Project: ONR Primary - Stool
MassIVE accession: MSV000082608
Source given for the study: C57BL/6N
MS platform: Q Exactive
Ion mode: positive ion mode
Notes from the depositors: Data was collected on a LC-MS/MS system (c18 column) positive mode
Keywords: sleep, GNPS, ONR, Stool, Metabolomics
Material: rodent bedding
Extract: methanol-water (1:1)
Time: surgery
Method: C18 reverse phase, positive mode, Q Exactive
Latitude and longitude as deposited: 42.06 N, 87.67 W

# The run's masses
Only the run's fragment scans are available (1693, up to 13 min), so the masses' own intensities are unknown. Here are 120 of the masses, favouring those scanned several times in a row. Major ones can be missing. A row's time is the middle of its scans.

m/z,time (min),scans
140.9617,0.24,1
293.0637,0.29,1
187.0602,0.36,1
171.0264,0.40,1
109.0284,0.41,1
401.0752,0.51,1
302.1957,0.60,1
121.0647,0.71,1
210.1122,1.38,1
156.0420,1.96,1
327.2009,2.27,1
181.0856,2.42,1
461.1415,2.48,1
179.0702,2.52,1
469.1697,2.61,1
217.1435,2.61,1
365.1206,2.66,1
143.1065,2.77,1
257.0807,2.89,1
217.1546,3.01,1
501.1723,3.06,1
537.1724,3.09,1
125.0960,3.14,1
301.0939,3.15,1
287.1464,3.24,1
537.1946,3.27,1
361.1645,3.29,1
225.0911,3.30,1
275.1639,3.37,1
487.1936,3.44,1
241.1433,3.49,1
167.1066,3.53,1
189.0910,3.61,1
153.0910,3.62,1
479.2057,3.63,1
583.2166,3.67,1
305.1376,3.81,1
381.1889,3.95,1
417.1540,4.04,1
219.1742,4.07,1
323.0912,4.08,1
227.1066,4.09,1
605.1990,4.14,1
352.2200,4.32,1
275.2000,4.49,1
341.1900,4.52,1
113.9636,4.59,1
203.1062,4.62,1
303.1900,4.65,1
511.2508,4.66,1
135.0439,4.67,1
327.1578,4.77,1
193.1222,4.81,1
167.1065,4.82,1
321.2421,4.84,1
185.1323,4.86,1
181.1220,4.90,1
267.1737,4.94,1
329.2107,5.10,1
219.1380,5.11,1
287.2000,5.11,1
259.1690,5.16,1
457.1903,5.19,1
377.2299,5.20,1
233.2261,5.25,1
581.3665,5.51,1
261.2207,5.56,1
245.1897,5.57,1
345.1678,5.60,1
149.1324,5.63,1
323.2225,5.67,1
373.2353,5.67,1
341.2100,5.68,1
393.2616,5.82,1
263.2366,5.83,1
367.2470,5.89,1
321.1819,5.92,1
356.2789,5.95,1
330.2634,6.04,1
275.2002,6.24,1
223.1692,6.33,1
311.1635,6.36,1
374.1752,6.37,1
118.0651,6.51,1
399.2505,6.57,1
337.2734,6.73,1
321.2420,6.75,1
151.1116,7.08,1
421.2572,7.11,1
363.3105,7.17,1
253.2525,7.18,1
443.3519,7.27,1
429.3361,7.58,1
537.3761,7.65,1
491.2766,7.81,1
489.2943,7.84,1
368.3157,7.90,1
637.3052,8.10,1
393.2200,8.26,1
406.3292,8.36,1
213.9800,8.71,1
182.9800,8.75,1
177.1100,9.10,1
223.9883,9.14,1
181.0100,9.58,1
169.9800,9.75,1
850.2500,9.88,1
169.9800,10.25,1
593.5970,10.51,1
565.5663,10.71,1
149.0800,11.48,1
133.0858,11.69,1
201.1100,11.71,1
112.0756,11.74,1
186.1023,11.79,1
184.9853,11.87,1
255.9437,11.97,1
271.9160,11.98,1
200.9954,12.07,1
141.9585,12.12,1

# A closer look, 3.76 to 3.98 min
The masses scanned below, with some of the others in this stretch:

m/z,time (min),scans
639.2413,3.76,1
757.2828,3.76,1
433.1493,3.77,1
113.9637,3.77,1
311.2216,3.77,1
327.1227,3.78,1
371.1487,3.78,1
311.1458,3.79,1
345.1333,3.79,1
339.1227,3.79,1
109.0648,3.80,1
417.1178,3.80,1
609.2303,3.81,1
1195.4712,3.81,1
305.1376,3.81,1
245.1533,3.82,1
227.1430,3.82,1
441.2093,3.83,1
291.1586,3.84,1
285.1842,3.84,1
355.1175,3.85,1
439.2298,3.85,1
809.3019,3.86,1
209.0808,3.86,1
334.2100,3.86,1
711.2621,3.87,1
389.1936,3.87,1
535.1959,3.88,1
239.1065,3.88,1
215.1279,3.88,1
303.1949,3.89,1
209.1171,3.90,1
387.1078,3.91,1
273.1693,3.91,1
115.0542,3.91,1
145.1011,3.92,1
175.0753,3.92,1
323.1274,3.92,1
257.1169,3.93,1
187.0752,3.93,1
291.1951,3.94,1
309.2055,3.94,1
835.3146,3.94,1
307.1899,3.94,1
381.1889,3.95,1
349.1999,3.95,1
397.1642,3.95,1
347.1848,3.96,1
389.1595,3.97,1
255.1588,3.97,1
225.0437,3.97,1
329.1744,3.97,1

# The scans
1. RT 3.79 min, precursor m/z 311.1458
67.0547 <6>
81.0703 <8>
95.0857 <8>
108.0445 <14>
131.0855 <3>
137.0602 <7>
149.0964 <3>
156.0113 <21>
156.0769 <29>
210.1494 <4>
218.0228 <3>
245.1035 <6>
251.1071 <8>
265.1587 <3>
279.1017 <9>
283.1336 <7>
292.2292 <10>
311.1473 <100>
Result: Ion formula probably C14H24NaO6+. Another ion of the same compound would help confirm this.

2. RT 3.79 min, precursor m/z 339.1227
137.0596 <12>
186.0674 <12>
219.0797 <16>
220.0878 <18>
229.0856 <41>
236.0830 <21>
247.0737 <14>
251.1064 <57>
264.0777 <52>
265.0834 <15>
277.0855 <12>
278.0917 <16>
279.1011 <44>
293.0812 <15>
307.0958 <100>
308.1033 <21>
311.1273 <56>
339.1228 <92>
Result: Composition C20H19O5+; not identified further. Confidence 1.00.
Peaks:
339.1228 = C20H19O5+ (precursor)
311.1273 = C19H19O4+
308.1033 = C19H16O4+•
307.0958 = C19H15O4+
293.0812 = C18H13O4+
279.1011 = C18H15O3+
277.0855 = C18H13O3+
264.0777 = C17H12O3+•
251.1064 = C17H15O2+
236.0830 = C16H12O2+•
229.0856 = C14H13O3+
220.0878 = C16H12O+•
219.0797 = C16H11O+
186.0674 = C12H10O2+•
137.0596 = C8H9O2+

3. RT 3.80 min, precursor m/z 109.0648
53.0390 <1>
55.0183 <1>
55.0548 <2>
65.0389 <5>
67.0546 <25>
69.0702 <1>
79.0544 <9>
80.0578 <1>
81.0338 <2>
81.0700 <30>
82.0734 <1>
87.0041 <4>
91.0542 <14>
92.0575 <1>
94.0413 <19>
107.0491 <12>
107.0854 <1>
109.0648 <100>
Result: Composition C7H9O+; not identified further. Confidence 1.00.
Peaks:
109.0648 = C7H9O+ (precursor)
94.0413 = C6H6O+•
91.0542 = C7H7+
81.0700 = C6H9+
81.0338 = C5H5O+
79.0544 = C6H7+
67.0546 = C5H7+
65.0389 = C5H5+
55.0548 = C4H7+
53.0390 = C4H5+

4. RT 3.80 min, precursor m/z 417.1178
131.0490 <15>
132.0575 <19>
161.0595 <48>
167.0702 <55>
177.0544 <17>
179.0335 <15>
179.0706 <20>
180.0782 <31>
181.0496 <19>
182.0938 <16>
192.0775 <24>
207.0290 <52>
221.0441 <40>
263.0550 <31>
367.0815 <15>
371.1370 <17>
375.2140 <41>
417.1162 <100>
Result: C21H21O9+; most likely C21H20O9 as [M+H]+. No structure assigned. Confidence 0.98.
Structure candidates for C21H20O9 [M+H]+, most likely first:
Cleomiscosin C, COc1cc(C2Oc3c(OC)cc4ccc(=O)oc4c3OC2CO)cc(OC)c1O, p=14%
Clemiscosin D, COc1cc(C2Oc3c(c(OC)cc4ccc(=O)oc34)OC2CO)cc(OC)c1O, p=7%
Aleuritin, COc1cc(C2Oc3c(OC)cc4oc(=O)ccc4c3OC2CO)cc(OC)c1O, p=4%
not listed, p=75%
Peaks:
417.1162 = C21H21O9+ (precursor)
367.0815 = C20H15O7+
263.0550 = C13H11O6+
221.0441 = C11H9O5+
207.0290 = C10H7O5+
192.0775 = C11H12O3+•
182.0938 = C10H14O3+•
181.0496 = C9H9O4+
180.0782 = C10H12O3+•
179.0706 = C10H11O3+
179.0335 = C9H7O4+
177.0544 = C10H9O3+
167.0702 = C9H11O3+
161.0595 = C10H9O2+
132.0575 = C9H8O+•
131.0490 = C9H7O+

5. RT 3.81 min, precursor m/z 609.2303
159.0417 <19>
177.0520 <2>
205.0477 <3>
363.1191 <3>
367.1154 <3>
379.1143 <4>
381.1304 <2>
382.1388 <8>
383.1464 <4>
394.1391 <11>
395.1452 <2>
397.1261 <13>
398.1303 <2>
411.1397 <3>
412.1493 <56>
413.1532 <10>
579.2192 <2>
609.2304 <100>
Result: [M+Na]+ of C31H38O11; best candidate, uncertain: COc1cc(C(O)C(CO)Oc2c(OC)cc(C3Oc4c(OC)cc(CCCO)cc4C3CO)cc2OC)ccc1O. Confidence 0.57. Class: 2-arylbenzofuran flavonoids.
Structure candidates for C31H38O11 [M+Na]+, most likely first:
COc1cc(C(O)C(CO)Oc2c(OC)cc(C3Oc4c(OC)cc(CCCO)cc4C3CO)cc2OC)ccc1O, p=57%
COc1cc(CC2COC(c3cc(OC)c(OC(CO)C(O)c4ccc(O)c(OC)c4)c(OC)c3)C2CO)ccc1O, p=9%
COc1ccc(C(O)C(CO)Oc2c(OC)cc(C3Oc4c(OC)cc(CCCO)cc4C3CO)cc2OC)cc1O, p=6%
COc1cc(C(O)C(CO)Oc2c(OC)cc(C3OC(CO)c4cc(CCCO)cc(OC)c43)cc2OC)ccc1O, p=5%
not listed, p=23%
Peaks:
609.2304 = C31H38NaO11+ (precursor)
412.1493 = C21H25NaO7+•
397.1261 = C20H22NaO7+
394.1391 = C21H23NaO6+•
383.1464 = C20H24NaO6+
382.1388 = C20H23NaO6+•
379.1143 = C20H20NaO6+
367.1154 = C19H20NaO6+
363.1191 = C20H20NaO5+
205.0477 = C9H10NaO4+
159.0417 = C8H8NaO2+

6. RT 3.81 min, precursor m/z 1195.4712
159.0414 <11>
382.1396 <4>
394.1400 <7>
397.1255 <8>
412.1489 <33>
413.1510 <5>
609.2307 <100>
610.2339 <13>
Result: Elutes with scan 5, and the two masses fit one molecule, C31H38O11, as [M+Na]+ there and [2M+Na]+ here. So this ion is probably C62H76NaO22+.

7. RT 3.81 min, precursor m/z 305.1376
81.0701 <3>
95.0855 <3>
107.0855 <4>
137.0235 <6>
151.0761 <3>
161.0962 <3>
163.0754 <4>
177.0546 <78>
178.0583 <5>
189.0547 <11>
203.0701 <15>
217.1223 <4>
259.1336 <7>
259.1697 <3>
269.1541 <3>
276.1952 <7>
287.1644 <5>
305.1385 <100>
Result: C17H21O5+; most likely C17H20O5 as [M+H]+. No structure assigned. Confidence 0.96. Class: Prenol lipids.
Structure candidates for C17H20O5 [M+H]+, most likely first:
CC1(C(=O)O)CCCC2(C)c3cc(O)c(O)cc3C(=O)CC12 (in silico), p=9%
CC1(C(=O)O)CCCC2(C)c3ccc(O)c(O)c3C(=O)CC12 (in silico), p=6%
not listed, p=85%
Peaks:
305.1385 = C17H21O5+ (precursor)
259.1336 = C16H19O3+
217.1223 = C14H17O2+
203.0701 = C12H11O3+
189.0547 = C11H9O3+
177.0546 = C10H9O3+
163.0754 = C10H11O2+
137.0235 = C7H5O3+
107.0855 = C8H11+

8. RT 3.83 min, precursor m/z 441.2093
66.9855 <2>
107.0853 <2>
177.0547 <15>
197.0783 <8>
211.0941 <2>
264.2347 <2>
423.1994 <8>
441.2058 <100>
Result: Losses from the precursor: H2O to 423.1994. Tentative formulas, best first: C20H34NaO9+ 0.89. Top candidate: [M+Na]+ of C20H34O9. If C20H34NaO9+: assigned ions: 423.1994 C20H32NaO8+, 211.0941 C9H16NaO4+, 197.0783 C8H14NaO4+, 177.0547 C10H9O3+, 107.0853 C8H11+. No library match.

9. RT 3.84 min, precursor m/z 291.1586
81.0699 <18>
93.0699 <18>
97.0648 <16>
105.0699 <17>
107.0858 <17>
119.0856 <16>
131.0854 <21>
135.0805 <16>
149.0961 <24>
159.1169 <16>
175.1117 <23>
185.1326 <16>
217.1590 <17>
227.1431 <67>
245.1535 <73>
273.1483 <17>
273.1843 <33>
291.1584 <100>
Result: C17H23O4+; most likely C17H22O4 as [M+H]+. No structure assigned. Confidence 0.90.
Peaks:
291.1584 = C17H23O4+ (precursor)
273.1483 = C17H21O3+
245.1535 = C16H21O2+
227.1431 = C16H19O+
217.1590 = C15H21O+
185.1326 = C14H17+
175.1117 = C12H15O+
159.1169 = C12H15+
149.0961 = C10H13O+
135.0805 = C9H11O+
131.0854 = C10H11+
119.0856 = C9H11+
107.0858 = C8H11+
105.0699 = C8H9+
97.0648 = C6H9O+
93.0699 = C7H9+
81.0699 = C6H9+

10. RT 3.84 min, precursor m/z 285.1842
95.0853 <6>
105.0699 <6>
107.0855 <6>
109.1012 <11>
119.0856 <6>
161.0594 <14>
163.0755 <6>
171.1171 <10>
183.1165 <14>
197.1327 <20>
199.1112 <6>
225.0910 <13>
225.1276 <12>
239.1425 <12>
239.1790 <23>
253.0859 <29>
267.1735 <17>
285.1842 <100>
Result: Composition C19H25O2+; not identified further. Confidence 1.00.
Peaks:
285.1842 = C19H25O2+ (precursor)
267.1735 = C19H23O+
239.1790 = C18H23+
239.1425 = C17H19O+
225.1276 = C16H17O+
199.1112 = C14H15O+
197.1327 = C15H17+
183.1165 = C14H15+
171.1171 = C13H15+
163.0755 = C10H11O2+
161.0594 = C10H9O2+
119.0856 = C9H11+
109.1012 = C8H13+
107.0855 = C8H11+
105.0699 = C8H9+
95.0853 = C7H11+

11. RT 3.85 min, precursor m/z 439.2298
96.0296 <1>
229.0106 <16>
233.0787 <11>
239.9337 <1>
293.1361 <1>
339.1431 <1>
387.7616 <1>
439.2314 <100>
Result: Ion formula probably C21H36NaO8+. Confidence 0.74.
Peaks:
439.2314 = C21H36NaO8+ (precursor)
293.1361 = C14H22NaO5+
233.0787 = C11H14NaO4+

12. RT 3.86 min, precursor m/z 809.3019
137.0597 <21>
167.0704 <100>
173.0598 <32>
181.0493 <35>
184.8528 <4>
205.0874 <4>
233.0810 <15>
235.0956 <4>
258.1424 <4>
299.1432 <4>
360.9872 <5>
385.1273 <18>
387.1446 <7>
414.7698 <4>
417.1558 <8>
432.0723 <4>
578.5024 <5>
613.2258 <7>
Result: C42H49O16+; most likely C42H48O16 as [M+H]+. No structure assigned. Confidence 0.91.
Peaks:
613.2258 = C32H37O12+
417.1558 = C22H25O8+
387.1446 = C21H23O7+
385.1273 = C21H21O7+
233.0810 = C13H13O4+
181.0493 = C9H9O4+
173.0598 = C11H9O2+
167.0704 = C9H11O3+
137.0597 = C8H9O2+

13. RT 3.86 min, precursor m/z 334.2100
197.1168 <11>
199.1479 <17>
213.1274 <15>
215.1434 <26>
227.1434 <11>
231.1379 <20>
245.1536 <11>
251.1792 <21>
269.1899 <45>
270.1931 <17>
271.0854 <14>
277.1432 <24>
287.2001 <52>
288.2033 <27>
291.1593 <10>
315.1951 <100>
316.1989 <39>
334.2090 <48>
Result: No confident formula. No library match.

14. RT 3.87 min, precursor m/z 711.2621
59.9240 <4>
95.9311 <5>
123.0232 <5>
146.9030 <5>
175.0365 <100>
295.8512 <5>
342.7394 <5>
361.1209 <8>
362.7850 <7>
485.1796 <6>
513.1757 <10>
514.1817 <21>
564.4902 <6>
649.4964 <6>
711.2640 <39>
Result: Ion formula probably C35H44NaO14+. Confidence 0.61.
Peaks:
711.2640 = C35H44NaO14+ (precursor)
513.1757 = C27H29O10+
175.0365 = C8H8NaO3+

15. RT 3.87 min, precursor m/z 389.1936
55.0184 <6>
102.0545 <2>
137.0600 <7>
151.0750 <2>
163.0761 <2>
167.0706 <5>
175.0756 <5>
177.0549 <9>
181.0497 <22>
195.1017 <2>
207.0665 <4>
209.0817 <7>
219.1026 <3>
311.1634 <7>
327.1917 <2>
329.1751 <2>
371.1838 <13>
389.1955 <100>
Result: Ion formula probably C20H30NaO6+. Confidence 0.83.
Peaks:
389.1955 = C20H30NaO6+ (precursor)
371.1838 = C20H28NaO5+
329.1751 = C20H25O4+
311.1634 = C20H23O3+
209.0817 = C11H13O4+
195.1017 = C11H15O3+
181.0497 = C9H9O4+
177.0549 = C10H9O3+
175.0756 = C11H11O2+
167.0706 = C9H11O3+
163.0761 = C10H11O2+
151.0750 = C9H11O2+
137.0600 = C8H9O2+
55.0184 = C3H3O+

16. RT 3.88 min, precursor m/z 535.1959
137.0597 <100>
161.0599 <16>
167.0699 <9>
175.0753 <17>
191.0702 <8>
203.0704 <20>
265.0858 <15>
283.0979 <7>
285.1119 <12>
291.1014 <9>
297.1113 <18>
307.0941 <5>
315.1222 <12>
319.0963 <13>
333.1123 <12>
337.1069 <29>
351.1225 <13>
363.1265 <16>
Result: C30H31O9+; most likely C30H30O9 as [M+H]+. No structure assigned. Confidence 0.82.
Structure candidates for C30H30O9 [M+H]+, most likely first:
COc1cc(C2Oc3c(OC)cc(C4Oc5c(OC)cc(C=CC=O)cc5C4CO)cc3C2CO)ccc1O, p=43%
not listed, p=57%
Peaks:
351.1225 = C21H19O5+
337.1069 = C20H17O5+
333.1123 = C21H17O4+
319.0963 = C20H15O4+
315.1222 = C18H19O5+
297.1113 = C18H17O4+
291.1014 = C19H15O3+
285.1119 = C17H17O4+
265.0858 = C17H13O3+
203.0704 = C12H11O3+
191.0702 = C11H11O3+
175.0753 = C11H11O2+
167.0699 = C9H11O3+
161.0599 = C10H9O2+
137.0597 = C8H9O2+

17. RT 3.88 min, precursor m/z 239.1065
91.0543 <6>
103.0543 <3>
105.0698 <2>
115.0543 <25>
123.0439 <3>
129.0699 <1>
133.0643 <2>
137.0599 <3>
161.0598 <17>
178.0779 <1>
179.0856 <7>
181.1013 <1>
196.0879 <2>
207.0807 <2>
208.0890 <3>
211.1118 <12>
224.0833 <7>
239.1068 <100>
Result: Composition C16H15O2+; not identified further. Confidence 1.00.
Peaks:
239.1068 = C16H15O2+ (precursor)
224.0833 = C15H12O2+•
211.1118 = C15H15O+
208.0890 = C15H12O+•
207.0807 = C15H11O+
181.1013 = C14H13+
179.0856 = C14H11+
161.0598 = C10H9O2+
137.0599 = C8H9O2+
133.0643 = C9H9O+
129.0699 = C10H9+
123.0439 = C7H7O2+
115.0543 = C9H7+
105.0698 = C8H9+
103.0543 = C8H7+
91.0543 = C7H7+

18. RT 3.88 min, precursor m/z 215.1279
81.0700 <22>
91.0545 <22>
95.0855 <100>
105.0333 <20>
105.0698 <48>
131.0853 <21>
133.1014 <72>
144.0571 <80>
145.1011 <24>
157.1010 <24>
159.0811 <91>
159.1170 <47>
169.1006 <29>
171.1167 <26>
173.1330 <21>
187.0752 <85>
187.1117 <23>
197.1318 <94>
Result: Ion formula probably C11H19O4+.

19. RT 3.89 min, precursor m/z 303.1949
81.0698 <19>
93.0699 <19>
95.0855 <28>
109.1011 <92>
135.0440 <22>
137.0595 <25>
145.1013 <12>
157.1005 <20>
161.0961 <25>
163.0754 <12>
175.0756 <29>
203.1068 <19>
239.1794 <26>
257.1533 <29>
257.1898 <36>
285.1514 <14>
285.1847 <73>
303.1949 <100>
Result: Composition C19H27O3+; not identified further. Confidence 1.00.
Peaks:
303.1949 = C19H27O3+ (precursor)
285.1847 = C19H25O2+
257.1898 = C18H25O+
257.1533 = C17H21O2+
239.1794 = C18H23+
203.1068 = C13H15O2+
175.0756 = C11H11O2+
163.0754 = C10H11O2+
161.0961 = C11H13O+
157.1005 = C12H13+
145.1013 = C11H13+
137.0595 = C8H9O2+
135.0440 = C8H7O2+
109.1011 = C8H13+
95.0855 = C7H11+
93.0699 = C7H9+
81.0698 = C6H9+

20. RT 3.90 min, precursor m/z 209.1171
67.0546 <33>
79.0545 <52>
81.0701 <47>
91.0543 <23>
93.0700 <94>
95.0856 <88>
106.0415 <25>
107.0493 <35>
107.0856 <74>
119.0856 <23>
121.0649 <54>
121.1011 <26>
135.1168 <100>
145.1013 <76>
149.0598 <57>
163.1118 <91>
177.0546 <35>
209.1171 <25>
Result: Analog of Dihydroactinidiolide (CC1(C)CCCC2(C)OC(=O)C=C12); mass difference +27.9949, +CO. Ion C12H17O3+, neutral C12H16O3. The scaffold is a hypothesis.
Peaks:
209.1171 = C12H17O3+ (precursor)
163.1118 = C11H15O+
149.0598 = C9H9O2+
145.1013 = C11H13+
135.1168 = C10H15+
121.1011 = C9H13+
121.0649 = C8H9O+
119.0856 = C9H11+
107.0856 = C8H11+
107.0493 = C7H7O+
95.0856 = C7H11+
93.0700 = C7H9+
91.0543 = C7H7+
81.0701 = C6H9+
79.0545 = C6H7+
67.0546 = C5H7+

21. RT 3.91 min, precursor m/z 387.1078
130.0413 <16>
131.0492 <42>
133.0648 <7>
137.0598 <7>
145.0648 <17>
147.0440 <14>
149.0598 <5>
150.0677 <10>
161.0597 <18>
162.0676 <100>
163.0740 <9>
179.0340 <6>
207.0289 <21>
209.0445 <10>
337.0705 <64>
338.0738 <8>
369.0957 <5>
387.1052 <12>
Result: Cleomiscosin A, C20H18O8, [M+H]+, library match (level 2). SMILES COc1cc(C2Oc3c(OC)cc4ccc(=O)oc4c3OC2CO)ccc1O. Class: Coumarinolignans.
Peaks:
387.1052 = C20H19O8+ (precursor)
369.0957 = C20H17O7+
337.0705 = C19H13O6+
209.0445 = C10H9O5+
207.0289 = C10H7O5+
179.0340 = C9H7O4+
162.0676 = C10H10O2+•
161.0597 = C10H9O2+
149.0598 = C9H9O2+
147.0440 = C9H7O2+
145.0648 = C10H9O+
137.0598 = C8H9O2+
133.0648 = C9H9O+
131.0492 = C9H7O+
130.0413 = C9H6O+•

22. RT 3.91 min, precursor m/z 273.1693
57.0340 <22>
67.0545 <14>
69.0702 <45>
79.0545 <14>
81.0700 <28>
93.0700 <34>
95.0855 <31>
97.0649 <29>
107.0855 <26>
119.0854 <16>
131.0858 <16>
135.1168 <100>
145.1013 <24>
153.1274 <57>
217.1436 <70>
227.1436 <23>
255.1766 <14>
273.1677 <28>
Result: C14H25O5+; most likely C14H24O5 as [M+H]+. No structure assigned. Confidence 0.84.
Peaks:
273.1677 = C14H25O5+ (precursor)
217.1436 = C11H21O4+
153.1274 = C10H17O+
145.1013 = C11H13+
135.1168 = C10H15+
131.0858 = C10H11+
119.0854 = C9H11+
107.0855 = C8H11+
97.0649 = C6H9O+
95.0855 = C7H11+
93.0700 = C7H9+
81.0700 = C6H9+
79.0545 = C6H7+
69.0702 = C5H9+
67.0545 = C5H7+
57.0340 = C3H5O+

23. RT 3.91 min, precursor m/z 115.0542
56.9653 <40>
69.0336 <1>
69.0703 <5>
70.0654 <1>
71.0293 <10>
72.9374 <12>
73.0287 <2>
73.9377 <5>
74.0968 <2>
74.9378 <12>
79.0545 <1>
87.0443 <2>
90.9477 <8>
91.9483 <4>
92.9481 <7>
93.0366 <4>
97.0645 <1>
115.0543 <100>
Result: Composition C9H7+; not identified further. May be an in-source fragment.

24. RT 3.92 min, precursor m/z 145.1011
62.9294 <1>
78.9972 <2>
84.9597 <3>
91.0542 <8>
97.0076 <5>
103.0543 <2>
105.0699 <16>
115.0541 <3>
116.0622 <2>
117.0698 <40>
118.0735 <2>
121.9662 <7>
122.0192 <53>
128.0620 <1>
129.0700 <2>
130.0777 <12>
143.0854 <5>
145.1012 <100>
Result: Composition C11H13+; not identified further. Confidence 1.00.
Structure candidates for C11H14O [M+H-H2O]+, most likely first:
4-methyl-1,2,3,4-tetrahydronaphthalen-1-ol, CC1CCC(O)c2ccccc21, p=7%
1-methyl-3,4-dihydro-2H-naphthalen-1-ol, CC1(O)CCCc2ccccc21, p=7%
2,2-dimethyl-1,3-dihydroinden-1-ol, CC1(C)Cc2ccccc2C1O, p=3%
not listed, p=83%
Peaks:
145.1012 = C11H13+ (precursor)
130.0777 = C10H10+•
117.0698 = C9H9+
115.0541 = C9H7+
105.0699 = C8H9+
103.0543 = C8H7+
91.0542 = C7H7+

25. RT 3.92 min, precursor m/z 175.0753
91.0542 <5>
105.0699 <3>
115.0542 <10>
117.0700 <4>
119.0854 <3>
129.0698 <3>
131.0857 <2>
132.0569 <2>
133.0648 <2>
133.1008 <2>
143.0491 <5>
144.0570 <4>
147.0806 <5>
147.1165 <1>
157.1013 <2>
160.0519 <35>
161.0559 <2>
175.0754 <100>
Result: Composition C11H11O2+; not identified further. Confidence 1.00.
Peaks:
175.0754 = C11H11O2+ (precursor)
160.0519 = C10H8O2+•
147.0806 = C10H11O+
144.0570 = C10H8O+•
143.0491 = C10H7O+
133.0648 = C9H9O+
131.0857 = C10H11+
129.0698 = C10H9+
119.0854 = C9H11+
117.0700 = C9H9+
115.0542 = C9H7+
105.0699 = C8H9+
91.0542 = C7H7+

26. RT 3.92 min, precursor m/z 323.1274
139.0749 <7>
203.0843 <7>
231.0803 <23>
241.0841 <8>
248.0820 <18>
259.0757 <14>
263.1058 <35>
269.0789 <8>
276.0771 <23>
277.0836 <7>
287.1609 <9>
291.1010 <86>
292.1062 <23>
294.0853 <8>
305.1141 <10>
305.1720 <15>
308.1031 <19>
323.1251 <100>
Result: Losses from the precursor: CH4O to 291.1010, C2H4O2 to 263.1058. Tentative formulas, best first: C20H19O4+ 0.93. Top candidate: [M+H]+ of C20H18O4. If C20H19O4+: peaks explained: 291.1010 C19H15O3+, 263.1058 C18H15O2+, 259.0757 C18H11O2+, 231.0803 C17H11O+, 139.0749 C8H11O2+. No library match.

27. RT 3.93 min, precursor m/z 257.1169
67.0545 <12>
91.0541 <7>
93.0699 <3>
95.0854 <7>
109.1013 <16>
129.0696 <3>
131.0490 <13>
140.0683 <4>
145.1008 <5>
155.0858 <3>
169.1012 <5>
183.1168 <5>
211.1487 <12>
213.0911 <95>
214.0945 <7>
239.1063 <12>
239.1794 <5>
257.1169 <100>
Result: Composition C16H17O3+; not identified further. Another ion of the same compound would help confirm this. Confidence 0.91.
Peaks:
257.1169 = C16H17O3+ (precursor)
239.1063 = C16H15O2+
213.0911 = C14H13O2+
183.1168 = C14H15+
169.1012 = C13H13+
145.1008 = C11H13+
131.0490 = C9H7O+
109.1013 = C8H13+
95.0854 = C7H11+
91.0541 = C7H7+
67.0545 = C5H7+

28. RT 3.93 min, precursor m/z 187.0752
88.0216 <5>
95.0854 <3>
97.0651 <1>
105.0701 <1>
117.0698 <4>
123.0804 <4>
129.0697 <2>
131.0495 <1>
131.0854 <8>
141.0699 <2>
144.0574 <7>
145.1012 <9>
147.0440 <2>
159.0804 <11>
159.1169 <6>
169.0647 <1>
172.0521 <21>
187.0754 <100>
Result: Composition C12H11O2+; not identified further. Confidence 1.00.
Peaks:
187.0754 = C12H11O2+ (precursor)
172.0521 = C11H8O2+•
169.0647 = C12H9O+
159.0804 = C11H11O+
147.0440 = C9H7O2+
144.0574 = C10H8O+•
141.0699 = C11H9+
131.0854 = C10H11+
131.0495 = C9H7O+
129.0697 = C10H9+
117.0698 = C9H9+
105.0701 = C8H9+

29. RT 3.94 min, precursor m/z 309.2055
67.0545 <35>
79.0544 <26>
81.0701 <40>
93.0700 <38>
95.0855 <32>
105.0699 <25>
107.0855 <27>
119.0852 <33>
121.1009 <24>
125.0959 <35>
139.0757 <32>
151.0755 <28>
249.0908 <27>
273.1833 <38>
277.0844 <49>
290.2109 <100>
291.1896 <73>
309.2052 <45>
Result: C18H29O4+; most likely C18H28O4 as [M+H]+. No structure assigned. Confidence 0.72.
Peaks:
309.2052 = C18H29O4+ (precursor)
151.0755 = C9H11O2+
139.0757 = C8H11O2+
125.0959 = C8H13O+
121.1009 = C9H13+
119.0852 = C9H11+
107.0855 = C8H11+
105.0699 = C8H9+
95.0855 = C7H11+
93.0700 = C7H9+
81.0701 = C6H9+
79.0544 = C6H7+
67.0545 = C5H7+

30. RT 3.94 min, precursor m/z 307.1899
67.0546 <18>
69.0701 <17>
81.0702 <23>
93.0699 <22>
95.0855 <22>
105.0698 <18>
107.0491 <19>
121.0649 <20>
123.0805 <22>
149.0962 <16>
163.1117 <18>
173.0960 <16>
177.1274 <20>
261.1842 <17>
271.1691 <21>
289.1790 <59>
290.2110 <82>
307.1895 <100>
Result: Composition C18H27O4+; not identified further. Confidence 0.99.
Peaks:
307.1895 = C18H27O4+ (precursor)
289.1790 = C18H25O3+
271.1691 = C18H23O2+
261.1842 = C17H25O2+
177.1274 = C12H17O+
173.0960 = C12H13O+
163.1117 = C11H15O+
149.0962 = C10H13O+
123.0805 = C8H11O+
121.0649 = C8H9O+
107.0491 = C7H7O+
105.0698 = C8H9+
95.0855 = C7H11+
93.0699 = C7H9+
81.0702 = C6H9+
69.0701 = C5H9+
67.0546 = C5H7+

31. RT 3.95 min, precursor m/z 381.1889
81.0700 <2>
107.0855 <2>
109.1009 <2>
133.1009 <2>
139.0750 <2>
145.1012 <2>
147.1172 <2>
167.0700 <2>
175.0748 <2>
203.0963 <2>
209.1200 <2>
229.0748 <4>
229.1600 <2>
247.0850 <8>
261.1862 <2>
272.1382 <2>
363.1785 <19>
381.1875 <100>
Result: Losses from the precursor: H2O to 363.1785. Small ions: 147.1172 C11H15+, 145.1012 C11H13+, 133.1009 C10H13+, 109.1009 C8H13+, 107.0855 C8H11+, 81.0700 C6H9+. Tentative formulas, best first: C19H26N4NaO3+ 0.10. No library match.

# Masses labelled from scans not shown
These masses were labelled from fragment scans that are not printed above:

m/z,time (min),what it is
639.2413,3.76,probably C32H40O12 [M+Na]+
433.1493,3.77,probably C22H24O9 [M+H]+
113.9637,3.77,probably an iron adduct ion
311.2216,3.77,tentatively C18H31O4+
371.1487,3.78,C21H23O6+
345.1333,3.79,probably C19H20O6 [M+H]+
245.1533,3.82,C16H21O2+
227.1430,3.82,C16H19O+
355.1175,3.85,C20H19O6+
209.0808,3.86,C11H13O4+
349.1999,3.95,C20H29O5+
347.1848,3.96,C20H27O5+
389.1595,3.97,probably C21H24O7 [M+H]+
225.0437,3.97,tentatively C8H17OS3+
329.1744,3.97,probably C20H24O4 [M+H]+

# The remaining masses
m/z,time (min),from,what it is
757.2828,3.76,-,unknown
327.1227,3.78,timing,probably [M+H-H2O]+ of the molecule that gives 345.1333 (C19H20O6)
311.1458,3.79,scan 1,tentatively C14H24NaO6+
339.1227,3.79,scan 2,C20H19O5+
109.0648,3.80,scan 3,C7H9O+
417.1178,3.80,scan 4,probably C21H20O9 [M+H]+
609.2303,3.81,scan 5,"tentatively COc1cc(C(O)C(CO)Oc2c(OC)cc(C3Oc4c(OC)cc(CCCO)cc4C3CO)cc2OC)ccc1O, C31H38O11 [M+Na]+"
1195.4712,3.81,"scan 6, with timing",probably [2M+Na]+ of the molecule that gives 609.2303 (C31H38O11)
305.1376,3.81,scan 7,probably C17H20O5 [M+H]+
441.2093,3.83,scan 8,unknown
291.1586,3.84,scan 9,probably C17H22O4 [M+H]+
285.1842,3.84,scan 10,C19H25O2+
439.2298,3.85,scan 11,tentatively C21H36NaO8+
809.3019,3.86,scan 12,probably C42H48O16 [M+H]+
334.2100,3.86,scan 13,unknown
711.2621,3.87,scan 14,tentatively C35H44NaO14+
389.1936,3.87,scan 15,tentatively C20H30NaO6+
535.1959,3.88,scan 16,probably C30H30O9 [M+H]+
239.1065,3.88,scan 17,C16H15O2+
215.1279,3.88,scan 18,tentatively C11H19O4+
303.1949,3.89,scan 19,C19H27O3+
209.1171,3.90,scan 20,C12H17O3+
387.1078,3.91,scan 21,"putatively Cleomiscosin A, C20H18O8 [M+H]+"
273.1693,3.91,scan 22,probably C14H24O5 [M+H]+
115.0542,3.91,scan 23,probably C9H7+
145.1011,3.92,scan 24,C11H13+
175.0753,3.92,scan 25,C11H11O2+
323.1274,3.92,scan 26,unknown
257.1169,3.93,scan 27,probably C16H17O3+
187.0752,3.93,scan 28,C12H11O2+
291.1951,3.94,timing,probably [M+H-H2O]+ of the molecule that gives 309.2055 (C18H28O4)
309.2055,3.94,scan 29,probably C18H28O4 [M+H]+
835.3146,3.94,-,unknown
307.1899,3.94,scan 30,C18H27O4+
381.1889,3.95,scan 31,unknown
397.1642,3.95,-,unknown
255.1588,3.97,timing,probably [M+H-H2O]+ of the molecule that gives 273.1693 (C14H24O5)

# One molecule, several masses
- At 3.79 min, 2 masses probably come from one molecule, C19H20O6: 345.1333 [M+H]+ and 327.1227 [M+H-H2O]+.
- At 3.81 min, 2 masses probably come from one molecule, tentatively COc1cc(C(O)C(CO)Oc2c(OC)cc(C3Oc4c(OC)cc(CCCO)cc4C3CO)cc2OC)ccc1O (C31H38O11): 609.2303 [M+Na]+ and 1195.4712 [2M+Na]+.
- At 3.91 min, 2 masses probably come from one molecule, C14H24O5: 273.1693 [M+H]+ and 255.1588 [M+H-H2O]+.
- At 3.94 min, 2 masses probably come from one molecule, C18H28O4: 309.2055 [M+H]+ and 291.1951 [M+H-H2O]+.